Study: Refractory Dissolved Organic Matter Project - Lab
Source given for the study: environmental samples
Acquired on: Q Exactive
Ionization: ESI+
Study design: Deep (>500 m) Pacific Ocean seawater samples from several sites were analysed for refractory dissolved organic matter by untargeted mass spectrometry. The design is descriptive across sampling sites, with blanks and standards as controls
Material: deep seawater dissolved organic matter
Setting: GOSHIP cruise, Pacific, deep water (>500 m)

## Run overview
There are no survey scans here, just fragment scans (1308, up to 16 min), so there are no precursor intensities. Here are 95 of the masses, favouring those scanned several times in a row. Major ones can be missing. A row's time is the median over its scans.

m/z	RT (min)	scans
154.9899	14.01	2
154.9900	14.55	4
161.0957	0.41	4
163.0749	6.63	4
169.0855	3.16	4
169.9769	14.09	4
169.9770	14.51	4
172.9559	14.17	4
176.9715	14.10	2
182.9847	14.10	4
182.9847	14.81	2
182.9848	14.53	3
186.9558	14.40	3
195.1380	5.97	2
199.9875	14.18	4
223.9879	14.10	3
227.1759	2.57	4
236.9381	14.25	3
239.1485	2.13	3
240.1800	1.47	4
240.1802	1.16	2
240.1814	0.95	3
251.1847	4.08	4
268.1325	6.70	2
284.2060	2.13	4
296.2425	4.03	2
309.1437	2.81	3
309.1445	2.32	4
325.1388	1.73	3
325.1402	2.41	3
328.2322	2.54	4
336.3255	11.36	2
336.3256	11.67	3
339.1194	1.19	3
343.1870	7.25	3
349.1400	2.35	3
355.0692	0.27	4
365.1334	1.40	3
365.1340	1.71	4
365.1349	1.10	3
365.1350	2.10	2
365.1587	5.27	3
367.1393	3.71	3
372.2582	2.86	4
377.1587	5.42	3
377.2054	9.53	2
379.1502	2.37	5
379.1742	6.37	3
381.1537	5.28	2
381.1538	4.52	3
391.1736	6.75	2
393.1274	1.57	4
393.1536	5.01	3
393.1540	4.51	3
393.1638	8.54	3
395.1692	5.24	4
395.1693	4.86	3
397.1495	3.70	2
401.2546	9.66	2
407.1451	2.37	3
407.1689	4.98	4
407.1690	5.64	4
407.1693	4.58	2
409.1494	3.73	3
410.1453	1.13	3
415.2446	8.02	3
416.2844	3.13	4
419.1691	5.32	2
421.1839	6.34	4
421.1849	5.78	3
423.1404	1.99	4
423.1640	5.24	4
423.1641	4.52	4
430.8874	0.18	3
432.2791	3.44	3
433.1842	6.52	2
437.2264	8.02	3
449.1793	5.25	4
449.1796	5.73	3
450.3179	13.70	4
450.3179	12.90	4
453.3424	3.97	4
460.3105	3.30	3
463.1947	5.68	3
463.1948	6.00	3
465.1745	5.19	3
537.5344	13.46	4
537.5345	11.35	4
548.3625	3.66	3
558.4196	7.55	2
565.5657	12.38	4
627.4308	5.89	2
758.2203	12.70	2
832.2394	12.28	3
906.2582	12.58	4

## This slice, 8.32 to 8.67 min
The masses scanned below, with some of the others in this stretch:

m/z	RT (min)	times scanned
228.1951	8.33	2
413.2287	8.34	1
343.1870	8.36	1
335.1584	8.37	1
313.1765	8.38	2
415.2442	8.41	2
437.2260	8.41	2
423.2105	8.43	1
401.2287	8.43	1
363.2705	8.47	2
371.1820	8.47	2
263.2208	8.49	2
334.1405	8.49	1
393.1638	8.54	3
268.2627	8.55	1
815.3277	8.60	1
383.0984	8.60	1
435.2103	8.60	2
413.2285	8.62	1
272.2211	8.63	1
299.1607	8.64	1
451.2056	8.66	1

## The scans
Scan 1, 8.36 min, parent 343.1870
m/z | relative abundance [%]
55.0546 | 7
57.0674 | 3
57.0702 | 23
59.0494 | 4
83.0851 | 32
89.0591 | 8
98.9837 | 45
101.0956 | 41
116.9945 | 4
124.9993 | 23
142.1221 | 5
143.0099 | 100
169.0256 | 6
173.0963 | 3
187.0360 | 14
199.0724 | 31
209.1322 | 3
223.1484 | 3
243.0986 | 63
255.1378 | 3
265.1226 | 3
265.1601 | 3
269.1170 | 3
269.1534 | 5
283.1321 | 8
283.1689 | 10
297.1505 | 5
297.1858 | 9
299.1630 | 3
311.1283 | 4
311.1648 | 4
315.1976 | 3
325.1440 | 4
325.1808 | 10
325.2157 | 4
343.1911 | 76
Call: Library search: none. Ranked ion formulas (unconfirmed): C14H32O7P+ 0.37; C19H28NaO4+ 0.11. Fragments with one fitting formula: 142.1221 C8H16NO+, 101.0956 C6H13O+, 89.0591 C4H9O2+, 83.0851 C6H11+, 57.0702 C4H9+, 55.0546 C4H7+.

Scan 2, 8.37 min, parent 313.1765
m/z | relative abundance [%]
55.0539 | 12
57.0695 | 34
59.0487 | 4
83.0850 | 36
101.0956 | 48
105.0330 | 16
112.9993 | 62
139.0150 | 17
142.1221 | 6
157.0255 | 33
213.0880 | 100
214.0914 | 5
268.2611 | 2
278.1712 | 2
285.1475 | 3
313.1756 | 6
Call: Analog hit: Bis(2-butoxyethyl) hydrogen phosphate | CCCCOCCOP(=O)(O)OCCOCCCC | [M+H]+ | delta +14.0157 | +CH2. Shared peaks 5, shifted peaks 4. Ion C13H30O6P+, neutral C13H29O6P. Suggests one more CH2 (methylated form or homolog). The link is tentative.
Assigned peaks:
  m/z 55.0539 C4H7+
  m/z 57.0695 C4H9+
  m/z 59.0487 C3H7O+
  m/z 83.0850 C6H11+
  m/z 101.0956 C6H13O+
  m/z 112.9993 CH6O4P+
  m/z 157.0255 C3H10O5P+
  m/z 213.0880 C7H18O5P+
  m/z 313.1756 C13H30O6P+ (precursor)

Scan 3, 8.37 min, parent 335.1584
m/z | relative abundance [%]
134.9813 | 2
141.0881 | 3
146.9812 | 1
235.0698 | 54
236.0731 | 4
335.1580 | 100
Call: Elutes with scan 2, and the two masses fit one molecule, C13H29O6P, as [M+H]+ there and [M+Na]+ here. That would make the ion C13H29NaO6P+.
Assigned peaks:
  m/z 141.0881 C6H14NaO2+
  m/z 235.0698 C7H17NaO5P+
  m/z 335.1580 C13H29NaO6P+ (precursor)

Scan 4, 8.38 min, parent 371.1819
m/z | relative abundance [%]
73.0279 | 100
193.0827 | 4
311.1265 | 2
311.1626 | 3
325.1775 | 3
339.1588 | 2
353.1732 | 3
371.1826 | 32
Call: Likely formula C15H31O8P ([M+H]+, ion C15H32O8P+). (p = 0.83). Likely class: Organic phosphoric acids and derivatives. This ion alone may not settle the call.
Assigned peaks:
  m/z 73.0279 C3H5O2+
  m/z 371.1826 C15H32O8P+ (precursor)

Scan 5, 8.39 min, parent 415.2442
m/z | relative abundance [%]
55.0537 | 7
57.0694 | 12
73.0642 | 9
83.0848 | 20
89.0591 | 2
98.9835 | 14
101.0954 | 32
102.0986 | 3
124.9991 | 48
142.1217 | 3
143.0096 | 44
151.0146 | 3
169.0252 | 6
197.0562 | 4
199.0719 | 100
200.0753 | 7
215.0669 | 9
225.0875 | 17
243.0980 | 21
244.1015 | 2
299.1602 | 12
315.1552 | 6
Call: Likely formula C18H39O8P ([M+H]+, ion C18H40O8P+). (p = 0.96). Likely class: Organic phosphoric acids and derivatives.
Assigned peaks:
  m/z 55.0537 C4H7+
  m/z 57.0694 C4H9+
  m/z 73.0642 C4H9O+
  m/z 83.0848 C6H11+
  m/z 98.9835 H4O4P+
  m/z 101.0954 C6H13O+
  m/z 124.9991 C2H6O4P+
  m/z 143.0096 C2H8O5P+
  m/z 169.0252 C4H10O5P+
  m/z 199.0719 C6H16O5P+
  m/z 215.0669 C6H16O6P+
  m/z 225.0875 C8H18O5P+
  m/z 243.0980 C8H20O6P+
  m/z 299.1602 C12H28O6P+
  m/z 315.1552 C12H28O7P+

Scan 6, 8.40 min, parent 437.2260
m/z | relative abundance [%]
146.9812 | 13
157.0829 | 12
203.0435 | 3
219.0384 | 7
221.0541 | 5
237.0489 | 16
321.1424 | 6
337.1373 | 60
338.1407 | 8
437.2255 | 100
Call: Elutes with scan 5, and together they fit one molecule, C18H39O8P, as [M+H]+ there and [M+Na]+ here. So this ion is probably C18H39NaO8P+.
Candidates for C18H39O8P [M+Na]+, with the chance of each:
  bis(2-butoxyethyl) 2-(4-hydroxybutoxy)ethyl phosphate, CCCCOCCOP(=O)(OCCOCCCC)OCCOCCCCO 0.36
  bis(2-butoxyethyl) 2-(3-hydroxybutoxy)ethyl phosphate, CCCCOCCOP(=O)(OCCOCCCC)OCCOCCC(C)O 0.25
  bis(2-butoxyethyl) 2-(2-hydroxybutoxy)ethyl phosphate, CCCCOCCOP(=O)(OCCOCCCC)OCCOCC(O)CC (in silico) 0.04
  other 0.35
Assigned peaks:
  m/z 146.9812 C2H5NaO4P+
  m/z 157.0829 C6H14NaO3+
  m/z 203.0435 C6H13NaO4P+
  m/z 219.0384 C6H13NaO5P+
  m/z 221.0541 C6H15NaO5P+
  m/z 237.0489 C6H15NaO6P+
  m/z 321.1424 C12H27NaO6P+
  m/z 337.1373 C12H27NaO7P+
  m/z 437.2255 C18H39NaO8P+ (precursor)

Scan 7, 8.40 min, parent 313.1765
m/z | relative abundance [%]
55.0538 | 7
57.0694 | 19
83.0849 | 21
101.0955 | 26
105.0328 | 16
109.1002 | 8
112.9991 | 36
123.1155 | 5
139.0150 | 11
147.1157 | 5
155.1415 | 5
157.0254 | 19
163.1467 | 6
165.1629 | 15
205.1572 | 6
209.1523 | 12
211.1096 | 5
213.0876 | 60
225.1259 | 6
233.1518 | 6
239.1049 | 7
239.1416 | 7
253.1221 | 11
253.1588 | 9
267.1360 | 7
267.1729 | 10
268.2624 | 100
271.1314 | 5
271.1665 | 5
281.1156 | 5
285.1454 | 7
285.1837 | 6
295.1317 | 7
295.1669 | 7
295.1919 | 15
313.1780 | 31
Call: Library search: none. No confident formula. Fragments with one fitting formula: 165.1629 C12H21+, 109.1002 C8H13+, 101.0955 C6H13O+, 83.0849 C6H11+, 57.0694 C4H9+, 55.0538 C4H7+.

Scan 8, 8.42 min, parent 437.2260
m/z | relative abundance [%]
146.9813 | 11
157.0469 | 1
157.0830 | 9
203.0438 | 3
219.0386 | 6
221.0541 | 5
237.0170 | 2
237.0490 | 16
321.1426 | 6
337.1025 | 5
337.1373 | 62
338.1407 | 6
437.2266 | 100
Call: Comes out with scan 5, and together they fit one molecule, C18H39O8P, as [M+H]+ there and [M+Na]+ here. The ion is then C18H39NaO8P+.
Candidates for C18H39O8P [M+Na]+, with the chance of each:
  bis(2-butoxyethyl) 2-(4-hydroxybutoxy)ethyl phosphate, CCCCOCCOP(=O)(OCCOCCCC)OCCOCCCCO 0.36
  bis(2-butoxyethyl) 2-(3-hydroxybutoxy)ethyl phosphate, CCCCOCCOP(=O)(OCCOCCCC)OCCOCCC(C)O 0.25
  bis(2-butoxyethyl) 2-(2-hydroxybutoxy)ethyl phosphate, CCCCOCCOP(=O)(OCCOCCCC)OCCOCC(O)CC (in silico) 0.04
  other 0.35
Assigned peaks:
  m/z 146.9813 C2H5NaO4P+
  m/z 157.0830 C6H14NaO3+
  m/z 203.0438 C6H13NaO4P+
  m/z 219.0386 C6H13NaO5P+
  m/z 221.0541 C6H15NaO5P+
  m/z 237.0490 C6H15NaO6P+
  m/z 321.1426 C12H27NaO6P+
  m/z 337.1373 C12H27NaO7P+
  m/z 437.2266 C18H39NaO8P+ (precursor)

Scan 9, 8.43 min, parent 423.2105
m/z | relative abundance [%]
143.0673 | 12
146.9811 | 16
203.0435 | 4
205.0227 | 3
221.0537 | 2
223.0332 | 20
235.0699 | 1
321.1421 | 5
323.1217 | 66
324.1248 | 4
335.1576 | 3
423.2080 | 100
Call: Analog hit: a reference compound | CCCCOCCOP(=O)(OCCOCCCC)OCCOCCC(C)O | [M+Na]+ | delta -14.0157 | -CH2. 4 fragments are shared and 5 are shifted. Likely C17H37O8P, observed as [M+Na]+. Most simply one CH2 fewer (demethylated form or lower homolog), position undetermined. The formula is firmer than the structure.
Assigned peaks:
  m/z 143.0673 C5H12NaO3+
  m/z 146.9811 C2H5NaO4P+
  m/z 203.0435 C6H13NaO4P+
  m/z 205.0227 C5H11NaO5P+
  m/z 221.0537 C6H15NaO5P+
  m/z 223.0332 C5H13NaO6P+
  m/z 321.1421 C12H27NaO6P+
  m/z 323.1217 C11H25NaO7P+
  m/z 423.2080 C17H37NaO8P+ (precursor)

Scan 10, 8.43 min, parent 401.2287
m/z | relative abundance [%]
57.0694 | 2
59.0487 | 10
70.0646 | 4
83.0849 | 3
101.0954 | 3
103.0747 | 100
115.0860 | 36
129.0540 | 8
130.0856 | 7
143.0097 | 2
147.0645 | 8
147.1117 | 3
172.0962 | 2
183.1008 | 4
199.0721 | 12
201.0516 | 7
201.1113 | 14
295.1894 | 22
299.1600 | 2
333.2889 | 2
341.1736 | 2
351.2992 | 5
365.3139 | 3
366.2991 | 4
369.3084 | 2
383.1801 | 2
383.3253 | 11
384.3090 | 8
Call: Appears at about the same time as scan 9, and the two masses fit one molecule, C17H37O8P, as [M+Na]+ there and [M+H]+ here. The ion is then C17H38O8P+.
Assigned peaks:
  m/z 59.0487 C3H7O+
  m/z 103.0747 C5H11O2+
  m/z 129.0540 C6H9O3+
  m/z 147.0645 C6H11O4+
  m/z 199.0721 C6H16O5P+
  m/z 201.0516 C5H14O6P+
  m/z 201.1113 C10H17O4+
  m/z 295.1894 C17H27O4+

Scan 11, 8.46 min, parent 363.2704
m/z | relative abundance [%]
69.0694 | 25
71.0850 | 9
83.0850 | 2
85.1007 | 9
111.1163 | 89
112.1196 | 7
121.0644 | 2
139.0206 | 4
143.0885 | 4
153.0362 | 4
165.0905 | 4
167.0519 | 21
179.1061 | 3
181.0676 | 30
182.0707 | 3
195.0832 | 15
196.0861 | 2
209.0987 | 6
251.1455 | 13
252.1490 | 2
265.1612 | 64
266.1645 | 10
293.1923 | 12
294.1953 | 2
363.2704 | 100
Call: Best ion formula, uncertain: C23H39OS+. (p = 0.75).
Assigned peaks:
  m/z 69.0694 C5H9+
  m/z 71.0850 C5H11+
  m/z 85.1007 C6H13+
  m/z 111.1163 C8H15+
  m/z 139.0206 C7H7OS+
  m/z 143.0885 C8H15S+
  m/z 153.0362 C8H9OS+
  m/z 167.0519 C9H11OS+
  m/z 181.0676 C10H13OS+
  m/z 195.0832 C11H15OS+
  m/z 209.0987 C12H17OS+
  m/z 251.1455 C15H23OS+
  m/z 265.1612 C16H25OS+ loss of C7H14
  m/z 293.1923 C18H29OS+ loss of C5H10
  m/z 363.2704 C23H39OS+ (precursor)

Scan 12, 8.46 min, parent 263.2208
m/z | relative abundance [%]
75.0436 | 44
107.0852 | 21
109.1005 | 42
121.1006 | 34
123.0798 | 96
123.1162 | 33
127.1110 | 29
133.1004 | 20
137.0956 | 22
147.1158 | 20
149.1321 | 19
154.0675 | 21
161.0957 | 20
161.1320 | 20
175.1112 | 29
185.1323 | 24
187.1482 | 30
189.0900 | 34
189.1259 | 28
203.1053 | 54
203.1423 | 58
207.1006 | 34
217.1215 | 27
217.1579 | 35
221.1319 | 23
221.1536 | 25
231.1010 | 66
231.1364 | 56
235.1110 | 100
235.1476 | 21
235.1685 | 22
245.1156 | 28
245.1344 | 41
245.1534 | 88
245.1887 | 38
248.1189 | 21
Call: Ion formula C14H31O4+; adduct and structure open. A better scan would help confirm this.

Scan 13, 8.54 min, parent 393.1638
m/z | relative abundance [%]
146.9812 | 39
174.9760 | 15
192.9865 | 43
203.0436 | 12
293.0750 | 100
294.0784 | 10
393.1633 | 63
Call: Comes out with scan 4, and together they fit one molecule, C15H31O8P, as [M+H]+ there and [M+Na]+ here. So this ion is probably C15H31NaO8P+.
Candidates for C15H31O8P [M+Na]+, with the chance of each:
  2-[bis(2-butoxyethoxy)phosphoryloxy]ethyl formate, CCCCOCCOP(=O)(OCCOC=O)OCCOCCCC 0.20
  CCCCOCCOP(=O)(OCCOCCCC)OCC(=O)OC (in silico) 0.10
  other 0.70
Assigned peaks:
  m/z 146.9812 C2H5NaO4P+
  m/z 174.9760 C3H5NaO5P+
  m/z 192.9865 C3H7NaO6P+
  m/z 203.0436 C6H13NaO4P+
  m/z 293.0750 C9H19NaO7P+
  m/z 393.1633 C15H31NaO8P+ (precursor)

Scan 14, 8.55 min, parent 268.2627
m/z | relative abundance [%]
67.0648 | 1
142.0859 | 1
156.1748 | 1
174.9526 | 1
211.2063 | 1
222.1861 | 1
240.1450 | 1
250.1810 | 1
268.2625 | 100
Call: Best ion formula, uncertain: C17H34NO+. A better scan would help confirm this.

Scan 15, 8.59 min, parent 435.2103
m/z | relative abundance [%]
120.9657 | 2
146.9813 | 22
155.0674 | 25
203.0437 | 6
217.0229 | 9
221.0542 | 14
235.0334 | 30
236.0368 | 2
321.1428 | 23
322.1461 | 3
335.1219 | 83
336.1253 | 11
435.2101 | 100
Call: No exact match. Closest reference: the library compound, CCCCOCCOP(=O)(OCCOCCCC)OCCOCCC(C)O ([M+Na]+ 437.2275), shifted by -2.0157 (-H2). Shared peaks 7, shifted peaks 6. That gives C18H37O8P ([M+Na]+). Probably two fewer hydrogens (one more ring or double bond); the site is not known.
Assigned peaks:
  m/z 146.9813 C2H5NaO4P+
  m/z 155.0674 C6H12NaO3+
  m/z 203.0437 C6H13NaO4P+
  m/z 217.0229 C6H11NaO5P+
  m/z 221.0542 C6H15NaO5P+
  m/z 235.0334 C6H13NaO6P+
  m/z 321.1428 C12H27NaO6P+
  m/z 335.1219 C12H25NaO7P+
  m/z 435.2101 C18H37NaO8P+ (precursor)

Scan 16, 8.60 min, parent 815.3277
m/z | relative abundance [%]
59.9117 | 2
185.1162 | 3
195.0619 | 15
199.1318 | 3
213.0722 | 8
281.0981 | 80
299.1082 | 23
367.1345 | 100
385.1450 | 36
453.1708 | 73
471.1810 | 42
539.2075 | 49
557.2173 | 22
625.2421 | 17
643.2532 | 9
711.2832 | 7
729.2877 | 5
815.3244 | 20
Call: [M+Na]+ of C36H56O19, probably CC(O)CC(=O)OC(C)CC(=O)OC(C)CC(=O)OC(C)CC(=O)OC(C)CC(=O)OC(C)CC(=O)OC(C)CC(=O)OC(C)CC(=O)OC(C)CC(=O)O. (p = 0.79). Likely class: Carboxylic acids and derivatives.
Candidates for C36H56O19 [M+Na]+, with the chance of each:
  CC(O)CC(=O)OC(C)CC(=O)OC(C)CC(=O)OC(C)CC(=O)OC(C)CC(=O)OC(C)CC(=O)OC(C)CC(=O)OC(C)CC(=O)OC(C)CC(=O)O 0.79
  other 0.21
Assigned peaks:
  m/z 195.0619 C8H12NaO4+
  m/z 213.0722 C8H14NaO5+
  m/z 281.0981 C12H18NaO6+
  m/z 299.1082 C12H20NaO7+
  m/z 367.1345 C16H24NaO8+
  m/z 385.1450 C16H26NaO9+
  m/z 453.1708 C20H30NaO10+
  m/z 471.1810 C20H32NaO11+
  m/z 539.2075 C24H36NaO12+
  m/z 557.2173 C24H38NaO13+
  m/z 625.2421 C28H42NaO14+
  m/z 643.2532 C28H44NaO15+
  m/z 815.3244 C36H56NaO19+ (precursor)

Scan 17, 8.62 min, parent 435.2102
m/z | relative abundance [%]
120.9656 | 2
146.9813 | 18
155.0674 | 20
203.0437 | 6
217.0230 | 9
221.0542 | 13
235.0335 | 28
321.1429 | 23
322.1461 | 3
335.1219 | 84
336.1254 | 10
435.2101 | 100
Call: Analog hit: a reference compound | CCCCOCCOP(=O)(OCCOCCCC)OCCOCCC(C)O | [M+Na]+ | delta -2.0157 | -H2. (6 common, 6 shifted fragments) That gives C18H37O8P ([M+Na]+). Probably two fewer hydrogens (one more ring or double bond); the site is not known.
Assigned peaks:
  m/z 146.9813 C2H5NaO4P+
  m/z 155.0674 C6H12NaO3+
  m/z 203.0437 C6H13NaO4P+
  m/z 217.0230 C6H11NaO5P+
  m/z 221.0542 C6H15NaO5P+
  m/z 235.0335 C6H13NaO6P+
  m/z 321.1429 C12H27NaO6P+
  m/z 335.1219 C12H25NaO7P+
  m/z 435.2101 C18H37NaO8P+ (precursor)

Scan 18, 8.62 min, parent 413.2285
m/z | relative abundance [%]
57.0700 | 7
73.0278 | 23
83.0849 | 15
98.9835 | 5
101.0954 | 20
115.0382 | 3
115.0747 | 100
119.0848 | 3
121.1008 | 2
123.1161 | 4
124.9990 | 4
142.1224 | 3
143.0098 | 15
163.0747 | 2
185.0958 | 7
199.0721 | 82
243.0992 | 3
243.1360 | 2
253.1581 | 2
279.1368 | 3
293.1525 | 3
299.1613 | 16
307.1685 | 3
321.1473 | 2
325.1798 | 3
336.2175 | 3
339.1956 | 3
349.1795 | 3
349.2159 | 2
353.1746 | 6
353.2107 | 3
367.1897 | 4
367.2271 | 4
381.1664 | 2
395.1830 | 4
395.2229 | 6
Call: Likely formula C18H37O8P ([M+H]+, ion C18H38O8P+). (p = 0.79). Likely class: Organic phosphoric acids and derivatives.
Assigned peaks:
  m/z 57.0700 C4H9+
  m/z 73.0278 C3H5O2+
  m/z 83.0849 C6H11+
  m/z 98.9835 H4O4P+
  m/z 101.0954 C6H13O+
  m/z 115.0747 C6H11O2+
  m/z 143.0098 C2H8O5P+
  m/z 185.0958 C13H13O+
  m/z 199.0721 C6H16O5P+
  m/z 299.1613 C12H28O6P+

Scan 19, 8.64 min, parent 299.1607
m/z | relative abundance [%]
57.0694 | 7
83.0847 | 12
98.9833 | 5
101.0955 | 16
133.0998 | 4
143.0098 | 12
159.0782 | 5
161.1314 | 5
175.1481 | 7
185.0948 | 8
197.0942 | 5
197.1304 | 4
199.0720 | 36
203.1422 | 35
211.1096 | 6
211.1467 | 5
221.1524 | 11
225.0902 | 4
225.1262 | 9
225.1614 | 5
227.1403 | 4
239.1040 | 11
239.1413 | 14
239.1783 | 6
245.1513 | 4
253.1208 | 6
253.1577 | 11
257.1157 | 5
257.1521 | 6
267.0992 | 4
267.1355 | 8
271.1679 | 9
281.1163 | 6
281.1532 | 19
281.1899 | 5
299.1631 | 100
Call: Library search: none. No confident formula. Fragments with one fitting formula: 161.1314 C12H17+, 101.0955 C6H13O+, 83.0847 C6H11+, 57.0694 C4H9+.

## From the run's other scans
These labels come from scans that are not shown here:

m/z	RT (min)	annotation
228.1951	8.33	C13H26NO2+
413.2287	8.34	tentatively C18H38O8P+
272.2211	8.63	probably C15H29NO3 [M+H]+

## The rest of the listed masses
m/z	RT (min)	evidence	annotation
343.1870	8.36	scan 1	unlabelled
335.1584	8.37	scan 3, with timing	probably [M+Na]+ of the molecule that gives 313.1765 (C13H29O6P)
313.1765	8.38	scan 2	probably C13H29O6P [M+H]+
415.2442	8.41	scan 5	probably C18H39O8P [M+H]+
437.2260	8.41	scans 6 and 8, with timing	probably [M+Na]+ of the molecule that gives 415.2442 (C18H39O8P)
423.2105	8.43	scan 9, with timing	probably [M+Na]+ of the molecule that gives 401.2287 (C17H37O8P)
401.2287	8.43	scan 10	probably C17H37O8P [M+H]+
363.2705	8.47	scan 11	tentatively C23H39OS+
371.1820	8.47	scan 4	probably C15H31O8P [M+H]+
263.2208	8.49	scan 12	probably C14H31O4+
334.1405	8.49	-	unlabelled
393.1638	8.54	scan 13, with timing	probably [M+Na]+ of the molecule that gives 371.1820 (C15H31O8P)
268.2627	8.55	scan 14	tentatively C17H34NO+
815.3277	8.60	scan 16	likely CC(O)CC(=O)OC(C)CC(=O)OC(C)CC(=O)OC(C)CC(=O)OC(C)CC(=O)OC(C)CC(=O)OC(C)CC(=O)OC(C)CC(=O)OC(C)CC(=O)O, C36H56O19 [M+Na]+, usually a lab contaminant
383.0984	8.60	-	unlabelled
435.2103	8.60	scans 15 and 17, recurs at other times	probably C18H37O8P [M+Na]+ (perhaps background, or a peak's tail)
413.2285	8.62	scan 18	probably C18H37O8P [M+H]+
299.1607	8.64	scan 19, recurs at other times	unlabelled (perhaps background, or a peak's tail)
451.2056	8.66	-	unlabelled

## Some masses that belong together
- At 8.38 min, 2 masses probably come from one molecule, C13H29O6P: 313.1765 [M+H]+ and 335.1584 [M+Na]+.
- At 8.41 min, 2 masses probably come from one molecule, C18H39O8P: 415.2442 [M+H]+ and 437.2260 [M+Na]+.
- At 8.43 min, 2 masses probably come from one molecule, C17H37O8P: 401.2287 [M+H]+ and 423.2105 [M+Na]+.
- At 8.47 min, 2 masses probably come from one molecule, C15H31O8P: 371.1820 [M+H]+ and 393.1638 [M+Na]+.